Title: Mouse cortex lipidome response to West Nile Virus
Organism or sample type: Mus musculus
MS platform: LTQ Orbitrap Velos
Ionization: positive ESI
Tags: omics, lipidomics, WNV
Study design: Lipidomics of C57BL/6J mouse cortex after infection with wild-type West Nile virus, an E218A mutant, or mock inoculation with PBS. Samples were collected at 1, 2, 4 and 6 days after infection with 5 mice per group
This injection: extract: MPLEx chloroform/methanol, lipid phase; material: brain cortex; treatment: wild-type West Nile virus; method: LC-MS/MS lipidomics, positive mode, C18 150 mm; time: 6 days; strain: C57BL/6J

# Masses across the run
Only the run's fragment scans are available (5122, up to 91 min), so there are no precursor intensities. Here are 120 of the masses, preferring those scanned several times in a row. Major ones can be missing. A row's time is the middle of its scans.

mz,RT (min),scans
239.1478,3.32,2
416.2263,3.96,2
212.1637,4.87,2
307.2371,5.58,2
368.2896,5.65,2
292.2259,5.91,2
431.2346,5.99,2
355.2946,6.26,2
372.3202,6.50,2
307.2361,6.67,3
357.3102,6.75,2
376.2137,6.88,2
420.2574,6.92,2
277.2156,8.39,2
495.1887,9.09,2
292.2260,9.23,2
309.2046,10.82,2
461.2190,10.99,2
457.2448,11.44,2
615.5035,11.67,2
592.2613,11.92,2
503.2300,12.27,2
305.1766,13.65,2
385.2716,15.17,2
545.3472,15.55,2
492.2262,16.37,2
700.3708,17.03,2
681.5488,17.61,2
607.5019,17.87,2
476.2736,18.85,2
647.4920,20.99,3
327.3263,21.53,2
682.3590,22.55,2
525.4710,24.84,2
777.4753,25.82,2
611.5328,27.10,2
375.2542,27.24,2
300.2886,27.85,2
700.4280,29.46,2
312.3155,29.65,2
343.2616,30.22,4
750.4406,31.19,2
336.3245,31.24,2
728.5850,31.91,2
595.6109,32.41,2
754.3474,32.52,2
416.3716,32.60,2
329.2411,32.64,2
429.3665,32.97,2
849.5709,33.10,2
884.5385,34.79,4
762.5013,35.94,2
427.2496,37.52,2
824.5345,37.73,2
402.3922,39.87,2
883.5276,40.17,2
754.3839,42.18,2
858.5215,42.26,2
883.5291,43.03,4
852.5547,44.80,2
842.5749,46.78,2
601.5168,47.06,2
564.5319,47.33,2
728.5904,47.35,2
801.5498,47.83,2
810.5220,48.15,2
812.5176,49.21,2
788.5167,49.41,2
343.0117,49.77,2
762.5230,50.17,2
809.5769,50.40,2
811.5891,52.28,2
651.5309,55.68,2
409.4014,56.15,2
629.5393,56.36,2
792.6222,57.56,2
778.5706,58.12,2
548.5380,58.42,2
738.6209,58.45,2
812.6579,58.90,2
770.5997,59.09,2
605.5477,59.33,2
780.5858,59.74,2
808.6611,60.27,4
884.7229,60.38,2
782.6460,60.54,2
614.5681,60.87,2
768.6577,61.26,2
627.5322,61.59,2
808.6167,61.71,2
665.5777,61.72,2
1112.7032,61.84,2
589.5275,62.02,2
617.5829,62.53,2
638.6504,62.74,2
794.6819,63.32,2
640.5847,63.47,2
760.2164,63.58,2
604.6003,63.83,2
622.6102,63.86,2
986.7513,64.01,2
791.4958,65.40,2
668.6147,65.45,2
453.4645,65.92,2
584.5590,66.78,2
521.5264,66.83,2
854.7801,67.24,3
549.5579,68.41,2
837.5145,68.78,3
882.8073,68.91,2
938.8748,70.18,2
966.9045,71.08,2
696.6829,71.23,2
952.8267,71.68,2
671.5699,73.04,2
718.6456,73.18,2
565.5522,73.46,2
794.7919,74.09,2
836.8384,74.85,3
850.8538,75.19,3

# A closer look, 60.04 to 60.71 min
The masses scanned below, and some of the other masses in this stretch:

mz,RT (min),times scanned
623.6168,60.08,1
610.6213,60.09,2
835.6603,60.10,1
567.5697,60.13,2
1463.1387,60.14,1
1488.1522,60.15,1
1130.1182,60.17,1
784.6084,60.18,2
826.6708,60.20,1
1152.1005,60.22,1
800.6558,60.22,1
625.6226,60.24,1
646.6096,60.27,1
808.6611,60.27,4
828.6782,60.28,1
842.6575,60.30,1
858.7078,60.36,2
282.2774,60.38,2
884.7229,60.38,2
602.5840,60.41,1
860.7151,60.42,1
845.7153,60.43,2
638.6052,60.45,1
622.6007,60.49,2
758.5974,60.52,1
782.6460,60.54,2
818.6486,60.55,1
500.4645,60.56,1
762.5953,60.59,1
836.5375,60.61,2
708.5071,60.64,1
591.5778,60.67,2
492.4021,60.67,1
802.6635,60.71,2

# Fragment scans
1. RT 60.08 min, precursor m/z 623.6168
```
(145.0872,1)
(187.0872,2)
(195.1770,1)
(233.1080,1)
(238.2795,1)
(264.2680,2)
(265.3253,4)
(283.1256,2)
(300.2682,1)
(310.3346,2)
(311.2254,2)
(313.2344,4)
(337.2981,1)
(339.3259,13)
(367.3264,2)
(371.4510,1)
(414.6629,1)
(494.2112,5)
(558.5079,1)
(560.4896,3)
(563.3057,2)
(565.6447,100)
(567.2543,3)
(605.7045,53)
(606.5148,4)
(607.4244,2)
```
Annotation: Likely inorganic or metal-containing ion. A better scan would help confirm this.

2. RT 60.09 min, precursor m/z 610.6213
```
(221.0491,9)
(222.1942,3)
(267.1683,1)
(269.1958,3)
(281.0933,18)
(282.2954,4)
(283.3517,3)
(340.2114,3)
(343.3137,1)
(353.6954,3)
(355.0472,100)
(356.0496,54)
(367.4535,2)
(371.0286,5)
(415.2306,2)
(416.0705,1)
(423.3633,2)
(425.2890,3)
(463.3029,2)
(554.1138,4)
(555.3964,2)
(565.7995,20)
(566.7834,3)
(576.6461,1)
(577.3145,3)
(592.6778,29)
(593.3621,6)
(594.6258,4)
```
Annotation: Likely siloxane background ion. A better scan would help confirm this.

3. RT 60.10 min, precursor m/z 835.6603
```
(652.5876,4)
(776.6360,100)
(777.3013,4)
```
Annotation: Ion formula probably C47H93N2NaO6P+. A better scan would help confirm this.

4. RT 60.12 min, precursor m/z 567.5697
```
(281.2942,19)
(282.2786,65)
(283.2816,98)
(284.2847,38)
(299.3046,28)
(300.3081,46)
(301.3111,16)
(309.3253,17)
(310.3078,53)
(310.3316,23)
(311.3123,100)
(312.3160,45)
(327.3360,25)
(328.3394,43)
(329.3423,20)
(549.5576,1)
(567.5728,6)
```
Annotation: Ion formula C36H73N2O2+; adduct and structure open. The selected precursor is its M+2 isotope peak.

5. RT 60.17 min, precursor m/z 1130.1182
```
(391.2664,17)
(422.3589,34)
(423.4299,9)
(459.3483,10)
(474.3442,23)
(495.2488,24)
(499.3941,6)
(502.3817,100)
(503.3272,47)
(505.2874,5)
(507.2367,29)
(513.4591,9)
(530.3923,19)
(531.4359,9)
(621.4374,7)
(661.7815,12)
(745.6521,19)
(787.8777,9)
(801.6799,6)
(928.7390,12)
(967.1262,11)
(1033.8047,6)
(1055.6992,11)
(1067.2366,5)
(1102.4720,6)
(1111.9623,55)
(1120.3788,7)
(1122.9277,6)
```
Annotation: Ion formula C72H145N4O4+; adduct and structure open. Another ion of the same compound would help confirm this.

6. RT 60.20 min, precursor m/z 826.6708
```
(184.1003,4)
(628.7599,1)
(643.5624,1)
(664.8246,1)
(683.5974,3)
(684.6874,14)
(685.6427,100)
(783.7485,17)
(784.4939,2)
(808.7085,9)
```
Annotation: Ion formula probably C48H92NO9+. Another ion of the same compound would help confirm this.

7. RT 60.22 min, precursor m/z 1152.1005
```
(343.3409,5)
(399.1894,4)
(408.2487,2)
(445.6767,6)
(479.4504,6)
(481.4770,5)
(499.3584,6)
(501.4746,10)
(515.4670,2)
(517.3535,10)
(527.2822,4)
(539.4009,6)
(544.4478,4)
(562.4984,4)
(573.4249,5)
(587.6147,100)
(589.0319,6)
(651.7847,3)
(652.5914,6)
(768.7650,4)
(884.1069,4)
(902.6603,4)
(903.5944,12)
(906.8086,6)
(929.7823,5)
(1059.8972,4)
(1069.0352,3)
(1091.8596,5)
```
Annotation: Ion formula probably C72H144N4NaO4+. Another ion of the same compound would help confirm this. Much of the strong signal is not assigned to this ion.

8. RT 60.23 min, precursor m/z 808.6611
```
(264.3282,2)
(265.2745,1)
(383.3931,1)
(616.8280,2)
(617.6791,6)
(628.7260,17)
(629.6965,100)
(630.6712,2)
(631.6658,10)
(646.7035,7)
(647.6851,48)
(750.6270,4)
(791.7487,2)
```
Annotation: Ion formula C48H90NO8+; adduct and structure open. Class: Sphingolipids. A better scan would help confirm this.
Peak assignments: 629.6965: C45H89+

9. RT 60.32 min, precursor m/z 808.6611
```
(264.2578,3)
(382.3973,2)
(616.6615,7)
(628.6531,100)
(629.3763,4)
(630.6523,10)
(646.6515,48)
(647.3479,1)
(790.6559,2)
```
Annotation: Ion C48H90NO8+, likely [M+H]+ of C48H89NO8; structure open. Class: Sphingolipids. A better scan would help confirm this.
Peak assignments: 630.6523: C43H84NO+

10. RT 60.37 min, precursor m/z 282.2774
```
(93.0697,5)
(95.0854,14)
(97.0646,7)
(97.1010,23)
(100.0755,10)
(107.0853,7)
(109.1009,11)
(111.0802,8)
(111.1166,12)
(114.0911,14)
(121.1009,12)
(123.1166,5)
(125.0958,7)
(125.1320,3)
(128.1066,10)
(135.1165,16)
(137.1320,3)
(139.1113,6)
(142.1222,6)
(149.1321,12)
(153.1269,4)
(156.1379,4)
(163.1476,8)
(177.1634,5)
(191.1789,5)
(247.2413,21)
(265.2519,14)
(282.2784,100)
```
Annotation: Tentatively the lipid FA 18:1 amide (C18H35NO, [M+H]+).
Peak assignments: 93.0697: C7H9+ | 95.0854: C7H11+ | 97.0646: C6H9O+ | 97.1010: C7H13+ | 100.0755: C5H10NO+ | 107.0853: C8H11+ | 109.1009: C8H13+ | 111.0802: C7H11O+ | 111.1166: C8H15+ | 114.0911: C6H12NO+ | 121.1009: C9H13+ | 123.1166: C9H15+ | 125.0958: C8H13O+ | 125.1320: C9H17+ | 128.1066: C7H14NO+ | 135.1165: C10H15+ | 137.1320: C10H17+ | 139.1113: C9H15O+ | 142.1222: C8H16NO+ | 149.1321: C11H17+ | 153.1269: C10H17O+ | 156.1379: C9H18NO+ | 247.2413: C18H31+ (H2O + NH3 lost) | 265.2519: C18H33O+ (NH3 lost) | 282.2784: C18H36NO+ (precursor)

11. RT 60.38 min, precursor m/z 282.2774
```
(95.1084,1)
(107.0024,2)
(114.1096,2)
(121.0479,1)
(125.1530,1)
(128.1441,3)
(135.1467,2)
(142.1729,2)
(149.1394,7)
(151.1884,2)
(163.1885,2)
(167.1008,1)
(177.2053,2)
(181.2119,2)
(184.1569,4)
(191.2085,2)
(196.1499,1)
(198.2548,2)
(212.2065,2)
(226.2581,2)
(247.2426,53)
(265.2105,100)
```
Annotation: Ion formula probably C18H36NO+. Much of the strong signal is not assigned to this ion.

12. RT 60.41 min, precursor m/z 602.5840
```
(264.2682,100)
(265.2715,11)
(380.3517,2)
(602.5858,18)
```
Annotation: Tentatively the lipid Cer 40:2;O2 (C40H77NO3, [M+H-H2O]+).
Peak assignments: 264.2682: C18H34N+ | 602.5858: C40H76NO2+ (precursor)

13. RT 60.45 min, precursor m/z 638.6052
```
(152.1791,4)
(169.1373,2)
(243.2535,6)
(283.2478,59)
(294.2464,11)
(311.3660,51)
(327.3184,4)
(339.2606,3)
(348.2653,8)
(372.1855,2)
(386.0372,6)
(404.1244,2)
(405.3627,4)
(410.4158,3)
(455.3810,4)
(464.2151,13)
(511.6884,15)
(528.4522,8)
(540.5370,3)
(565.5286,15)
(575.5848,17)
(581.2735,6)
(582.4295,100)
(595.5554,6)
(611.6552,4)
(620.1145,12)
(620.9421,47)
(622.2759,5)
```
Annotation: Ion formula probably C40H80NO4+.

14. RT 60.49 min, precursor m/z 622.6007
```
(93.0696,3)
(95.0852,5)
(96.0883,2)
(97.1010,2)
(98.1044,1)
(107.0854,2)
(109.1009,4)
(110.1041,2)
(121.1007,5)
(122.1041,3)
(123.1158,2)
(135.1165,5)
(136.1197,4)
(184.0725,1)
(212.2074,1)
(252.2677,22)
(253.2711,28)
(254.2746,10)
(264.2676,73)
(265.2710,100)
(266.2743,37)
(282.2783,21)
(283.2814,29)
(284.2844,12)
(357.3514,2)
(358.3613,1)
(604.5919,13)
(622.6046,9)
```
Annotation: Likely inorganic or metal-containing ion. A better scan would help confirm this.

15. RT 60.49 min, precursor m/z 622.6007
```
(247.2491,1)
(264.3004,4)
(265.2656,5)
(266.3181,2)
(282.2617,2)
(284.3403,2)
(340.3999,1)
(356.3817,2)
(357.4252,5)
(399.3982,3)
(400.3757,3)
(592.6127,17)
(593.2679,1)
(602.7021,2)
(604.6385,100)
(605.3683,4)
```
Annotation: Likely inorganic or metal-containing ion. A better scan would help confirm this.

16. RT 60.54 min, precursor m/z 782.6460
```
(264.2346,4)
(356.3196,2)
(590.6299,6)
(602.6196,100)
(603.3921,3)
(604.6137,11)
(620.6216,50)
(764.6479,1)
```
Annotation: Ion C46H88NO8+, likely [M+H]+ of C46H87NO8; structure open. Class: Sphingolipids. A better scan would help confirm this.
Peak assignments: 602.6196: C41H80NO+ | 620.6216: C45H80+•

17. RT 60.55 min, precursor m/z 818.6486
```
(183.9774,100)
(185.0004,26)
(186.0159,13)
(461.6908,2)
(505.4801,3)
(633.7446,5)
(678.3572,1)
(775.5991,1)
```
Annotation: Ion formula probably C46H91NO8P+. The selected precursor is its M+2 isotope peak.

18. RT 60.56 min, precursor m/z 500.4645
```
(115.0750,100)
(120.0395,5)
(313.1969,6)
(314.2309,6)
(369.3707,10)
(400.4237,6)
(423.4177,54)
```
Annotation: Ion formula C30H62NO4+; adduct and structure open.
Peak assignments: 115.0750: C6H11O2+ | 369.3707: C24H49O2+ | 423.4177: C28H55O2+ (C2H7NO2 lost)

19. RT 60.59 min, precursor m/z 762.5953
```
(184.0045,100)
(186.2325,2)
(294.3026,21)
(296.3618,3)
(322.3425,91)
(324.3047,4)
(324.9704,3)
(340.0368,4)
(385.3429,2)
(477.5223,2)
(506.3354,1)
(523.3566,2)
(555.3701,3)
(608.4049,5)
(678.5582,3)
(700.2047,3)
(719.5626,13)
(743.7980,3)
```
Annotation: Ion formula probably C42H85NO8P+. A better scan would help confirm this.

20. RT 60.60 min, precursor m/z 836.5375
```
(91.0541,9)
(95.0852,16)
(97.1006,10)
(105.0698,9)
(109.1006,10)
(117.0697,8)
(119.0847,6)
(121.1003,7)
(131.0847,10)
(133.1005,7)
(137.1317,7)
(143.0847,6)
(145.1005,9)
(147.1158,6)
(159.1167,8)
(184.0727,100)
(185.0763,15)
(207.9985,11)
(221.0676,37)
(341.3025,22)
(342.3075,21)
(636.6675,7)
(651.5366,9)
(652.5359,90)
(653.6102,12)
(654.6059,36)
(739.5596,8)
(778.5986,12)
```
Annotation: Likely the lipid PS 40:6 (C46H78NO10P, [M+H]+).

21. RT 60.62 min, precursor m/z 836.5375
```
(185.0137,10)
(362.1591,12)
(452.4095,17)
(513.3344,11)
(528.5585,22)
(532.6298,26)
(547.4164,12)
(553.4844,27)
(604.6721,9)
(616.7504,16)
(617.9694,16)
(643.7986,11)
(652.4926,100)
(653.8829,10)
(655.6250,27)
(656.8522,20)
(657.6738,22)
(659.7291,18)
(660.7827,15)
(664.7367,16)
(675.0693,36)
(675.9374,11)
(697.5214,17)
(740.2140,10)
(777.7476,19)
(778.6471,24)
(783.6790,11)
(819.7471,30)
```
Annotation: Ion formula probably C46H79NO10P+. A better scan would help confirm this.

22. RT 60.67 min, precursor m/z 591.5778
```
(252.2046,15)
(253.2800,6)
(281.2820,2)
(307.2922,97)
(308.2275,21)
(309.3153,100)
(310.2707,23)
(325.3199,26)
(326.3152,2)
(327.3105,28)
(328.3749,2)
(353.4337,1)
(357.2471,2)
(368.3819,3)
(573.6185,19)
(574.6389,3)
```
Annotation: Ion formula probably C38H75N2O2+. A better scan would help confirm this.

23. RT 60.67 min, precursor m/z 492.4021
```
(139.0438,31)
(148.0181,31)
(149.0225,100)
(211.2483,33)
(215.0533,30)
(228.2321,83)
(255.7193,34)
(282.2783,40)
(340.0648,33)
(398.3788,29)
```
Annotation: Ion formula probably C30H54NO4+.
Peak assignments: 149.0225: C8H5O3+ | 228.2321: C14H30NO+ | 282.2783: C18H36NO+ | 398.3788: C28H48N+ (C2H6O4 lost)

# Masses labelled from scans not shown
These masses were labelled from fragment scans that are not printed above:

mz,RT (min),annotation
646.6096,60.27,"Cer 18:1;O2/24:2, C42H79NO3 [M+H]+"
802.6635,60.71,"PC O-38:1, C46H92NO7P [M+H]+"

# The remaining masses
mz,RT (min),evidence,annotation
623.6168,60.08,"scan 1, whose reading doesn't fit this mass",no label
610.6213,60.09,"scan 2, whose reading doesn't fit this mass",no label
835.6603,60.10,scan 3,tentatively C47H93N2NaO6P+
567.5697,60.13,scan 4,perhaps an isotope peak of C36H73N2O2+
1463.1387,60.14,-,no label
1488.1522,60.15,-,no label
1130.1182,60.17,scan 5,probably C72H145N4O4+
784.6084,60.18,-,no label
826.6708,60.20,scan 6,tentatively C48H92NO9+
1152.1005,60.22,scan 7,tentatively C72H144N4NaO4+ (the spectrum may be mixed)
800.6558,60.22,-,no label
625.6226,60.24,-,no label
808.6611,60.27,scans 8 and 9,probably C48H89NO8 [M+H]+
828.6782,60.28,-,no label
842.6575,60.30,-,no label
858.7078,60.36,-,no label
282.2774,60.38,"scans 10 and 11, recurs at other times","tentatively FA 18:1 amide, C18H35NO [M+H]+, usually a lab contaminant (perhaps background, or a peak's tail)"
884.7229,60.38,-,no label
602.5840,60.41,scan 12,"tentatively Cer 40:2;O2, C40H77NO3 [M+H-H2O]+"
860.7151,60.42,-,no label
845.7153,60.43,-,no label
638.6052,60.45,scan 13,tentatively C40H80NO4+
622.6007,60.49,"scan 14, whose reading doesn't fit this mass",no label
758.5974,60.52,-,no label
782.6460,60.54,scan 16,probably C46H87NO8 [M+H]+
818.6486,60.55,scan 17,perhaps an isotope peak of C46H91NO8P+
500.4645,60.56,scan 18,C30H62NO4+
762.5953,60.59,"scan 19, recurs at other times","tentatively C42H85NO8P+ (perhaps background, or a peak's tail)"
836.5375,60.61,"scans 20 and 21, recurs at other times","likely PS 40:6, C46H78NO10P [M+H]+ (perhaps background, or a peak's tail)"
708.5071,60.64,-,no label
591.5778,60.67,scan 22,tentatively C38H75N2O2+
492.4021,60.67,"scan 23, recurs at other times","tentatively C30H54NO4+ (perhaps background, or a peak's tail)"